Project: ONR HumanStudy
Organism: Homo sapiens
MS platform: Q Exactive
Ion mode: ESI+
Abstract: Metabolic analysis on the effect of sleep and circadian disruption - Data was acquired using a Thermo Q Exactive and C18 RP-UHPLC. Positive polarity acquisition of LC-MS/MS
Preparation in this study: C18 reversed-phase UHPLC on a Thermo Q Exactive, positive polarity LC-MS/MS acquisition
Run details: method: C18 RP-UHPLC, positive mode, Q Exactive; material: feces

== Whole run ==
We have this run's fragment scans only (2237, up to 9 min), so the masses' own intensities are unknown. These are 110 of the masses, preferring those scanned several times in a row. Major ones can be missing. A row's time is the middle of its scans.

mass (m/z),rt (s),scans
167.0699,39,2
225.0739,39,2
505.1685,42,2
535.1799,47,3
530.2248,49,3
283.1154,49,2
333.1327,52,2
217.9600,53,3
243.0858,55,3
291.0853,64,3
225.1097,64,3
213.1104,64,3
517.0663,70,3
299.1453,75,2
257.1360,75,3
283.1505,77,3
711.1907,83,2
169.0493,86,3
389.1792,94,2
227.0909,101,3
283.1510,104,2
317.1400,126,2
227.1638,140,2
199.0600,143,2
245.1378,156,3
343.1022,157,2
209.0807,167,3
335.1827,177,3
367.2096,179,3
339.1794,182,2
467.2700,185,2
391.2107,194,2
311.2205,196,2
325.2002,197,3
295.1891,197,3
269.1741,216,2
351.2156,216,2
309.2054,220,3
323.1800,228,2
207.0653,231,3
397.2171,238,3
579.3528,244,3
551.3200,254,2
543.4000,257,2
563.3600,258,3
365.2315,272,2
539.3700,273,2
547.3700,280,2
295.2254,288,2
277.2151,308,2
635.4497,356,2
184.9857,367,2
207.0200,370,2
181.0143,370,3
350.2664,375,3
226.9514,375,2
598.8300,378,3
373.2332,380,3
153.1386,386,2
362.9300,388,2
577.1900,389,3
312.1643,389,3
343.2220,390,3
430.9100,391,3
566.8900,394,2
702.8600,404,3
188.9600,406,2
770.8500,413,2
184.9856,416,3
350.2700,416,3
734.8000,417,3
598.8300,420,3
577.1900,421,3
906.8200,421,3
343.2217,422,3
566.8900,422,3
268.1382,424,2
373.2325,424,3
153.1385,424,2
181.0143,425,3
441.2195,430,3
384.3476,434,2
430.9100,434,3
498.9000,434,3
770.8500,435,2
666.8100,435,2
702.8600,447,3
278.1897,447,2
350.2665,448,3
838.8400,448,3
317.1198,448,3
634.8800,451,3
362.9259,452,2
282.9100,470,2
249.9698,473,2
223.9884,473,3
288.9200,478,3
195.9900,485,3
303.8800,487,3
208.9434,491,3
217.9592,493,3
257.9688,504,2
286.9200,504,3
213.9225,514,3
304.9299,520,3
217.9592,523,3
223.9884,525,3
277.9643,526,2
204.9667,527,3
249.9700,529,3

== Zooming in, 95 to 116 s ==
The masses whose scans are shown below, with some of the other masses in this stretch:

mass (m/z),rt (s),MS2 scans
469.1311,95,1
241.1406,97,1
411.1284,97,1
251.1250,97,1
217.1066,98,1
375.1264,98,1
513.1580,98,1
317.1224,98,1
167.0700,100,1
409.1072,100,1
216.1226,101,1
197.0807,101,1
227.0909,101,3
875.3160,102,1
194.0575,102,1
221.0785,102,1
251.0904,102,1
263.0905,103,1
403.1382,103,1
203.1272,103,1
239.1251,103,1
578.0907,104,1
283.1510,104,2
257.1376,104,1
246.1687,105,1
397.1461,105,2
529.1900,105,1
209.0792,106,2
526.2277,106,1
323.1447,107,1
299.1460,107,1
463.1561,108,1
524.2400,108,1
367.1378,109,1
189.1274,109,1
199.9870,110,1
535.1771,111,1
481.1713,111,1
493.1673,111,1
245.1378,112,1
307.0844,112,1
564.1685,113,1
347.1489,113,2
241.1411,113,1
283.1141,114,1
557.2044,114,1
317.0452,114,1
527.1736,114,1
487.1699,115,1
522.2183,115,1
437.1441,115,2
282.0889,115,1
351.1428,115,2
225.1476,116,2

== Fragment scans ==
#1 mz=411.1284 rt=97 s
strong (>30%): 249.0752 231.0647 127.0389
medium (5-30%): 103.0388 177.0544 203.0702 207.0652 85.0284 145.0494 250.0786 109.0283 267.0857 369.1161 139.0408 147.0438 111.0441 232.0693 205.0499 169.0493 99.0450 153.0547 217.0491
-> The ion is C19H23O10+. Confidence 0.96.
Peak assignments:
- 369.1161 = C17H21O9+ loss of C2H2O
- 267.0857 = C13H15O6+
- 249.0752 = C13H13O5+
- 231.0647 = C13H11O4+
- 217.0491 = C12H9O4+
- 207.0652 = C11H11O4+
- 205.0499 = C11H9O4+
- 203.0702 = C12H11O3+
- 177.0544 = C10H9O3+
- 169.0493 = C8H9O4+
- 153.0547 = C8H9O3+
- 147.0438 = C9H7O2+
- 145.0494 = C6H9O4+
- 127.0389 = C6H7O3+
- 111.0441 = C6H7O2+
- 109.0283 = C6H5O2+
- 103.0388 = C4H7O3+
- 99.0450 = C5H7O2+
- 85.0284 = C4H5O2+

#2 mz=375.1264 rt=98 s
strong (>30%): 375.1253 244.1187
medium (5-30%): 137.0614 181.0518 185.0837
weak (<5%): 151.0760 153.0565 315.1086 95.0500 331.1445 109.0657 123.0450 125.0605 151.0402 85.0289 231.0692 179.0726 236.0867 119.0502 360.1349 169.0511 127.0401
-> Tentative composition C14H24NaO10+. Another ion of the same compound would help confirm this.

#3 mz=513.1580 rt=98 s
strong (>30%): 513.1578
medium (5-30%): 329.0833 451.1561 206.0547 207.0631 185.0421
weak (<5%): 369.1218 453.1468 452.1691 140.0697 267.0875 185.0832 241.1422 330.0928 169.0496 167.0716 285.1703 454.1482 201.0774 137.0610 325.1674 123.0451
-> Ion C21H30NaO13+, likely [M+Na]+ of C21H30O13; structure open. Confidence 0.95. Likely class: Saccharolipids.
Structure candidates for C21H30O13 [M+Na]+, most likely first:
- 15% COc1cc(CO)cc(OC)c1OC1OC(COC(=O)CC(C)(O)CC(=O)O)C(O)C(O)C1O (in silico)
- 6% COc1cc(OC2OC(COC(=O)CC(C)(O)CC(=O)O)C(O)C(O)C2O)cc(OC)c1OC (in silico)
- 79% none of these
Peak assignments:
- 513.1578 = C21H30NaO13+ (precursor)
- 451.1561 = C20H28NaO10+ loss of CH2O3
- 325.1674 = C17H25O6+
- 285.1703 = C15H25O5+
- 267.0875 = C13H15O6+
- 201.0774 = C9H13O5+
- 185.0421 = C6H10NaO5+
- 169.0496 = C8H9O4+
- 167.0716 = C9H11O3+
- 137.0610 = C8H9O2+
- 123.0451 = C7H7O2+

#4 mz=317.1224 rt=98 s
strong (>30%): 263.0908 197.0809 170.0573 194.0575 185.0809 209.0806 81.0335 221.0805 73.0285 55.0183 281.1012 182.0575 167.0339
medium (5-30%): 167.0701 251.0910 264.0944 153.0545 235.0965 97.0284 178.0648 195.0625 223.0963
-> The ion is C14H21O8+. Confidence 1.00.
Peak assignments:
- 281.1012 = C14H17O6+ loss of 2 H2O
- 263.0908 = C14H15O5+ loss of 3 H2O
- 251.0910 = C13H15O5+
- 235.0965 = C13H15O4+
- 223.0963 = C12H15O4+ loss of C2H6O4
- 221.0805 = C12H13O4+
- 209.0806 = C11H13O4+
- 197.0809 = C10H13O4+
- 185.0809 = C9H13O4+
- 167.0701 = C9H11O3+
- 167.0339 = C8H7O4+
- 153.0545 = C8H9O3+
- 97.0284 = C5H5O2+
- 81.0335 = C5H5O+
- 73.0285 = C3H5O2+
- 55.0183 = C3H3O+

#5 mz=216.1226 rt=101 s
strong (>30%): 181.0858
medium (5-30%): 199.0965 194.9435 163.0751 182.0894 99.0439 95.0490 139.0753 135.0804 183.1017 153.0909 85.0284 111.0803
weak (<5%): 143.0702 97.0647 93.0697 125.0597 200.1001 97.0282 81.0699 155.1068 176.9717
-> Ion C10H18NO4+, likely [M+NH4]+ of C10H14O4; structure open. Confidence 0.96.
Structure candidates for C10H14O4 [M+NH4]+, most likely first:
- 15% 1-(2-methyl-5-oxooxolan-2-yl)pentane-1,4-dione, CC(=O)CCC(=O)C1(C)CCC(=O)O1
- 3% 5-methyl-5-[(5-oxooxolan-2-yl)methyl]oxolan-2-one, CC1(CC2CCC(=O)O2)CCC(=O)O1
- 82% none of these
Peak assignments:
- 199.0965 = C10H15O4+ loss of NH3
- 181.0858 = C10H13O3+ loss of H2O + NH3
- 163.0751 = C10H11O2+ loss of 2 H2O + NH3
- 153.0909 = C9H13O2+ loss of CH5NO2
- 143.0702 = C7H11O3+ loss of C3H7NO
- 139.0753 = C8H11O2+ loss of C2H7NO2
- 135.0804 = C9H11O+
- 111.0803 = C7H11O+
- 99.0439 = C5H7O2+
- 97.0647 = C6H9O+
- 95.0490 = C6H7O+
- 85.0284 = C4H5O2+

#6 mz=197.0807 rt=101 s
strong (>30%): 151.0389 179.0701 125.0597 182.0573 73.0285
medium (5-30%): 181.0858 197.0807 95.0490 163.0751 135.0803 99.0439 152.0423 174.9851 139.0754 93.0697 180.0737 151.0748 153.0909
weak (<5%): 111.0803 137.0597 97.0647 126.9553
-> The ion is C10H13O4+. Confidence 1.00.
Peak assignments:
- 197.0807 = C10H13O4+ (precursor)
- 179.0701 = C10H11O3+ loss of H2O
- 153.0909 = C9H13O2+ loss of CO2
- 151.0748 = C9H11O2+ loss of CH2O2
- 151.0389 = C8H7O3+ loss of C2H6O
- 139.0754 = C8H11O2+ loss of C2H2O2
- 137.0597 = C8H9O2+ loss of C2H4O2
- 135.0803 = C9H11O+ loss of CH2O3
- 125.0597 = C7H9O2+ loss of C3H4O2
- 111.0803 = C7H11O+ loss of C3H2O3
- 99.0439 = C5H7O2+ loss of C5H6O2
- 97.0647 = C6H9O+
- 95.0490 = C6H7O+
- 93.0697 = C7H9+
- 73.0285 = C3H5O2+

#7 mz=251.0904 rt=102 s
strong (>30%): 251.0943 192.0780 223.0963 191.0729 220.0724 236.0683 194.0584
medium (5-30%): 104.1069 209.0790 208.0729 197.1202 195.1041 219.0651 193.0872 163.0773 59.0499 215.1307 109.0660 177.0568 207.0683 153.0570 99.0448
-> The ion is C13H15O5+. Confidence 1.00.
Peak assignments:
- 223.0963 = C12H15O4+ loss of CO
- 219.0651 = C12H11O4+ loss of CH4O
- 209.0790 = C11H13O4+ loss of C2H2O
- 193.0872 = C11H13O3+ loss of C2H2O2
- 109.0660 = C7H9O+
- 99.0448 = C5H7O2+
- 59.0499 = C3H7O+

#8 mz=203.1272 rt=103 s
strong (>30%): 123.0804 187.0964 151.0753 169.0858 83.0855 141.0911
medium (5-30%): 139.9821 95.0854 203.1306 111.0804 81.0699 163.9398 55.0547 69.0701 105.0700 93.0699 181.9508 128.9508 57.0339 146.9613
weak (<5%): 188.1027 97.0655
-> The ion is C10H19O4+. Confidence 0.98.
Peak assignments:
- 187.0964 = C9H15O4+ loss of CH4
- 169.0858 = C9H13O3+
- 151.0753 = C9H11O2+
- 141.0911 = C8H13O2+ loss of C2H6O2
- 111.0804 = C7H11O+ loss of C3H8O3
- 105.0700 = C8H9+
- 97.0655 = C6H9O+
- 95.0854 = C7H11+
- 93.0699 = C7H9+
- 83.0855 = C6H11+
- 81.0699 = C6H9+
- 69.0701 = C5H9+
- 57.0339 = C3H5O+
- 55.0547 = C4H7+

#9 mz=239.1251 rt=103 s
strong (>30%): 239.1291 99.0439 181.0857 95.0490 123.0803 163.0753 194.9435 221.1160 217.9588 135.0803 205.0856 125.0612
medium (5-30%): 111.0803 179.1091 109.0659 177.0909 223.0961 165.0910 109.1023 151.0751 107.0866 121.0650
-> Losses from the precursor: H2O to 221.1160. Formula candidates: C13H19O4+, score 0.66. Top candidate: [M+H]+ of C13H18O4. Under C13H19O4+: fragments: 223.0961 C12H15O4+, 221.1160 C13H17O3+, 205.0856 C12H13O3+, 181.0857 C10H13O3+, 177.0909 C11H13O2+, 165.0910 C10H13O2+, 163.0753 C10H11O2+, 151.0751 C9H11O2+, 135.0803 C9H11O+, 125.0612 C7H9O2+, 121.0650 C8H9O+, 111.0803 C7H11O+, 109.1023 C8H13+, 109.0659 C7H9O+, 107.0866 C8H11+, 99.0439 C5H7O2+, 95.0490 C6H7O+. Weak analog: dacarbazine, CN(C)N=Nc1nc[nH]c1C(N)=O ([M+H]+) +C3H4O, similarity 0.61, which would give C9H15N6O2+.

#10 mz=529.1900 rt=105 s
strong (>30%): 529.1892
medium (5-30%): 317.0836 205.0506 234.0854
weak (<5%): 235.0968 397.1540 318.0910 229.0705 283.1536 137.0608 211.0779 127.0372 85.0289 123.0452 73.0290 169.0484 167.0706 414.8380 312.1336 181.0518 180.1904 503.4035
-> Ion C22H34NaO13+, likely [M+Na]+ of C22H34O13; structure open. Confidence 0.92.
Peak assignments:
- 529.1892 = C22H34NaO13+ (precursor)
- 235.0968 = C13H15O4+
- 229.0705 = C10H13O6+
- 205.0506 = C11H9O4+
- 137.0608 = C8H9O2+
- 127.0372 = C4H8NaO3+
- 123.0452 = C7H7O2+
- 85.0289 = C4H5O2+
- 73.0290 = C3H5O2+

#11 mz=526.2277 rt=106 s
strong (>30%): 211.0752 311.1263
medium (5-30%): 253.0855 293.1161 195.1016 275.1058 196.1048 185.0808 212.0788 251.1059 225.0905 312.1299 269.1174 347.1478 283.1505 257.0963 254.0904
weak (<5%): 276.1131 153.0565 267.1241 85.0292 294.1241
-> Ion C25H36NO11+, likely [M+NH4]+ of C25H32O11; structure open. Confidence 0.97. Likely class: Diarylheptanoids.
Peak assignments:
- 347.1478 = C19H23O6+
- 283.1505 = C22H19+
- 275.1058 = C19H15O2+
- 269.1174 = C17H17O3+
- 267.1241 = C14H19O5+
- 257.0963 = C19H13O+
- 253.0855 = C16H13O3+
- 251.1059 = C17H15O2+
- 225.0905 = C15H13O2+
- 211.0752 = C14H11O2+
- 195.1016 = C11H15O3+
- 185.0808 = C9H13O4+

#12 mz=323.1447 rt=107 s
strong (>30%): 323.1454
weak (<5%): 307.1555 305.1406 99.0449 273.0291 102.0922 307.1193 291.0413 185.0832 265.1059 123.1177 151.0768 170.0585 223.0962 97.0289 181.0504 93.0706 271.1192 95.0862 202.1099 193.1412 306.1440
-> Tentative composition C15H24NaO6+. Another ion of the same compound would help confirm this.

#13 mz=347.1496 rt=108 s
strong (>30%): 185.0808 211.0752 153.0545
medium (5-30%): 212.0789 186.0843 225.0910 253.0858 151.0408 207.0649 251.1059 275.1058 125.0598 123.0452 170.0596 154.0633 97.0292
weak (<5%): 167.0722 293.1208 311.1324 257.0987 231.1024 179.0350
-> Ion C19H23O6+, likely [M+H]+ of C19H22O6; structure open. This scan alone may not settle the call. Confidence 0.89.
Structure candidates for C19H22O6 [M+H]+, most likely first:
- 29% Oc1ccc2cc1-c1cc(ccc1O)CC(O)C(O)CC(O)C(O)C2
- 9% Oc1ccc2cc1-c1cc(ccc1O)CC(O)C(O)C(O)CC(O)C2
- 62% none of these
Peak assignments:
- 275.1058 = C19H15O2+
- 253.0858 = C16H13O3+
- 251.1059 = C17H15O2+
- 225.0910 = C15H13O2+
- 211.0752 = C14H11O2+
- 207.0649 = C11H11O4+
- 185.0808 = C9H13O4+
- 153.0545 = C8H9O3+
- 125.0598 = C7H9O2+
- 123.0452 = C7H7O2+
- 97.0292 = C5H5O2+

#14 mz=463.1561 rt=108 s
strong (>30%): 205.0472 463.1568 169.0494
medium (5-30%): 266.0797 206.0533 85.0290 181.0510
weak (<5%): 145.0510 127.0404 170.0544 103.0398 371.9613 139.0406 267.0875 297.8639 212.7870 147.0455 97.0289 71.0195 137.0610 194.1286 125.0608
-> Ion C21H28NaO10+, likely [M+Na]+ of C21H28O10; structure open. Confidence 0.81.
Structure candidates for C21H28O10 [M+Na]+, most likely first:
- 45% COc1cc(C(O)C(CO)Oc2c(OC)cc(C(O)C(O)CO)cc2OC)ccc1O
- 55% none of these
Peak assignments:
- 463.1568 = C21H28NaO10+ (precursor)
- 205.0472 = C9H10NaO4+
- 181.0510 = C9H9O4+
- 169.0494 = C8H9O4+
- 85.0290 = C4H5O2+

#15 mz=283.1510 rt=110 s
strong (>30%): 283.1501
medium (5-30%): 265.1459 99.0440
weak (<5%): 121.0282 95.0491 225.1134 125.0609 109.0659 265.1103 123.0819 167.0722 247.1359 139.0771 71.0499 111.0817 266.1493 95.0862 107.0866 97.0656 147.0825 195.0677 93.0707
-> By mass alone: 125.0609 C7H9O2+, 111.0817 C7H11O+, 109.0659 C7H9O+, 107.0866 C8H11+, 95.0862 C7H11+, 93.0707 C7H9+. Formula candidates: C15H23O5+, score 0.13.

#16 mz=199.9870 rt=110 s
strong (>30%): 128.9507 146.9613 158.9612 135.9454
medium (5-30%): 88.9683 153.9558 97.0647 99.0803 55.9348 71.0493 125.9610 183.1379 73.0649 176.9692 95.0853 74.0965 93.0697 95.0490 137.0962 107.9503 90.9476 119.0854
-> Likely inorganic or metal-containing ion. Confidence 0.80.

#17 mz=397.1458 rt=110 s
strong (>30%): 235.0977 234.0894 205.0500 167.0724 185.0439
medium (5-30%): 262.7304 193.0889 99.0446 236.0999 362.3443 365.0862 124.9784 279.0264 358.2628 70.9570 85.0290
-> By mass alone: 85.0290 C4H5O2+.

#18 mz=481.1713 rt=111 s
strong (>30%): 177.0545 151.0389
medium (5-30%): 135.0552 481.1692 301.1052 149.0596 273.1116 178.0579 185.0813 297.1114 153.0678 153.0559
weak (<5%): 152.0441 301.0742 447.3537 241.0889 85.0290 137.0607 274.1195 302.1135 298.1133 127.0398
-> Ion C23H29O11+, likely [M+H]+ of C23H28O11; structure open. Confidence 0.95.
Peak assignments:
- 481.1692 = C23H29O11+ (precursor)
- 301.1052 = C17H17O5+
- 297.1114 = C18H17O4+
- 273.1116 = C16H17O4+
- 185.0813 = C9H13O4+
- 177.0545 = C10H9O3+
- 153.0559 = C8H9O3+
- 151.0389 = C8H7O3+
- 149.0596 = C9H9O2+

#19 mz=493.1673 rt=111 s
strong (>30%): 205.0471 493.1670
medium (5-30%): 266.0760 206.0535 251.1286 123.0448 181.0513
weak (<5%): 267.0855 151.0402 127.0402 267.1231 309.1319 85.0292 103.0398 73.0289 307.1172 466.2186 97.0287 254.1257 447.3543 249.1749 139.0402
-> Ion C22H30NaO11+, likely [M+Na]+ of C22H30O11; structure open. This scan alone may not settle the call. Confidence 0.91.
Structure candidates for C22H30O11 [M+Na]+, most likely first:
- 16% COc1cc(C(O)C(CO)Oc2c(OC)cc(C(O)C(O)CO)cc2OC)cc(OC)c1O (in silico)
- 84% none of these
Peak assignments:
- 493.1670 = C22H30NaO11+ (precursor)
- 251.1286 = C14H19O4+
- 205.0471 = C9H10NaO4+
- 151.0402 = C8H7O3+
- 123.0448 = C7H7O2+

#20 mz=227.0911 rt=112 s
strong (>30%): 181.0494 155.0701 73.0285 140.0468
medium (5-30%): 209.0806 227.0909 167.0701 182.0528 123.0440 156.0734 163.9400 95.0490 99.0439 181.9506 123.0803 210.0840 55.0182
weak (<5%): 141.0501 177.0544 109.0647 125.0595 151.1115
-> [M+H]+ of C11H14O5; a weak lead is COc1cc(C(=O)CCO)cc(OC)c1O or something close to it. Confidence 0.50. Likely class: Organooxygen compounds.
Structure candidates for C11H14O5 [M+H]+, most likely first:
- 27% COc1cc(C(=O)CCO)cc(OC)c1O
- 3% COc1cc(C(=O)CCO)cc(CO)c1O
- 70% none of these
Peak assignments:
- 227.0909 = C11H15O5+ (precursor)
- 209.0806 = C11H13O4+ loss of H2O
- 181.0494 = C9H9O4+ loss of C2H6O
- 167.0701 = C9H11O3+ loss of C2H4O2
- 155.0701 = C8H11O3+ loss of C3H4O2
- 123.0440 = C7H7O2+
- 99.0439 = C5H7O2+
- 95.0490 = C6H7O+
- 73.0285 = C3H5O2+
- 55.0182 = C3H3O+

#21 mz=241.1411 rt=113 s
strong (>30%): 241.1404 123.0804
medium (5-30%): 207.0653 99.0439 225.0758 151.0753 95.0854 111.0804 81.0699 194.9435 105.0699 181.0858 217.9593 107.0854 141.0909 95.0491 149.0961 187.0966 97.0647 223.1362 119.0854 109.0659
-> By mass alone: 105.0699 C8H9+, 81.0699 C6H9+.

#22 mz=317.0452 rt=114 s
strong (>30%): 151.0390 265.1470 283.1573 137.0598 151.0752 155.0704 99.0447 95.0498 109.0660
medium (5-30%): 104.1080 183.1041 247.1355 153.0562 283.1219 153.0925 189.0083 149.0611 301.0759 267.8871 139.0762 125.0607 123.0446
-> By mass alone: 153.0925 C9H13O2+, 109.0660 C7H9O+, 104.1080 C5H14NO+.

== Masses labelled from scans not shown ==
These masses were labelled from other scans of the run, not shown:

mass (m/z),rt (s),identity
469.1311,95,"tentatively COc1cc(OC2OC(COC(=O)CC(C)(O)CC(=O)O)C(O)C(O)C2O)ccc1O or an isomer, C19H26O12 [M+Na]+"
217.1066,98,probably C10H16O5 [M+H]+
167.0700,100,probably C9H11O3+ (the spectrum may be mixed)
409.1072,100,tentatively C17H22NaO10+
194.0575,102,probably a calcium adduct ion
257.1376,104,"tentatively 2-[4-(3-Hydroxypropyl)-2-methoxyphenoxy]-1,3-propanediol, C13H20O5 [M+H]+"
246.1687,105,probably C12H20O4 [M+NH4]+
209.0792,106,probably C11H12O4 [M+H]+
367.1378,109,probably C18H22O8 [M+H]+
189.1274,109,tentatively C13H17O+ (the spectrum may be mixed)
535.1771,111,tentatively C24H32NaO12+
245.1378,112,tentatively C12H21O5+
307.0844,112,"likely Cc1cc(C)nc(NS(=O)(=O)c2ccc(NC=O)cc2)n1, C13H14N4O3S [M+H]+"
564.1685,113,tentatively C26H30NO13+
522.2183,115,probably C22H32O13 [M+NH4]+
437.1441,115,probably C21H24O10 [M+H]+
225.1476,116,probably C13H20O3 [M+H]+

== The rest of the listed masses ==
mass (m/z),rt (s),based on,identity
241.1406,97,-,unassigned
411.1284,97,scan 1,C19H23O10+
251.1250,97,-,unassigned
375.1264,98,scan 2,tentatively C14H24NaO10+
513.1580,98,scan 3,probably C21H30O13 [M+Na]+
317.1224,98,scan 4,C14H21O8+
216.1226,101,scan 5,probably C10H14O4 [M+NH4]+
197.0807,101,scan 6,C10H13O4+
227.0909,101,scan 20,"tentatively COc1cc(C(=O)CCO)cc(OC)c1O or an isomer, C11H14O5 [M+H]+"
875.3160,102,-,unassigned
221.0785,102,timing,probably [M+Na]+ of the molecule that gives 216.1226 (C10H14O4)
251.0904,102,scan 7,C13H15O5+
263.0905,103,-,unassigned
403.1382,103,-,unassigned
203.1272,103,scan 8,C10H19O4+
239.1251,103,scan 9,unassigned
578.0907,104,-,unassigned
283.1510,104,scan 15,unassigned
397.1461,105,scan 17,unassigned
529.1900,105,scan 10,probably C22H34O13 [M+Na]+
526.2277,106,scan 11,probably C25H32O11 [M+NH4]+
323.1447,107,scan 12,tentatively C15H24NaO6+
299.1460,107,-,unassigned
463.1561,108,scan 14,probably C21H28O10 [M+Na]+
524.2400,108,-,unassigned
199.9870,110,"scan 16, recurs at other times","probably an inorganic or metal-containing ion (perhaps background, or a peak's tail)"
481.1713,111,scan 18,probably C23H28O11 [M+H]+
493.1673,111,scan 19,probably C22H30O11 [M+Na]+
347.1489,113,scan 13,probably C19H22O6 [M+H]+
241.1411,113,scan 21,unassigned
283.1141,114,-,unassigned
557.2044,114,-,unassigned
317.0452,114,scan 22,unassigned
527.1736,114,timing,probably [M+Na]+ of the molecule that gives 522.2183 (C22H32O13)
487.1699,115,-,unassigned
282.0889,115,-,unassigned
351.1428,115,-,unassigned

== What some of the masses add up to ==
- At 101 s, 2 masses probably come from one molecule, C10H14O4: 216.1226 [M+NH4]+ and 221.0785 [M+Na]+.
- At 115 s, 2 masses probably come from one molecule, C22H32O13: 522.2183 [M+NH4]+ and 527.1736 [M+Na]+.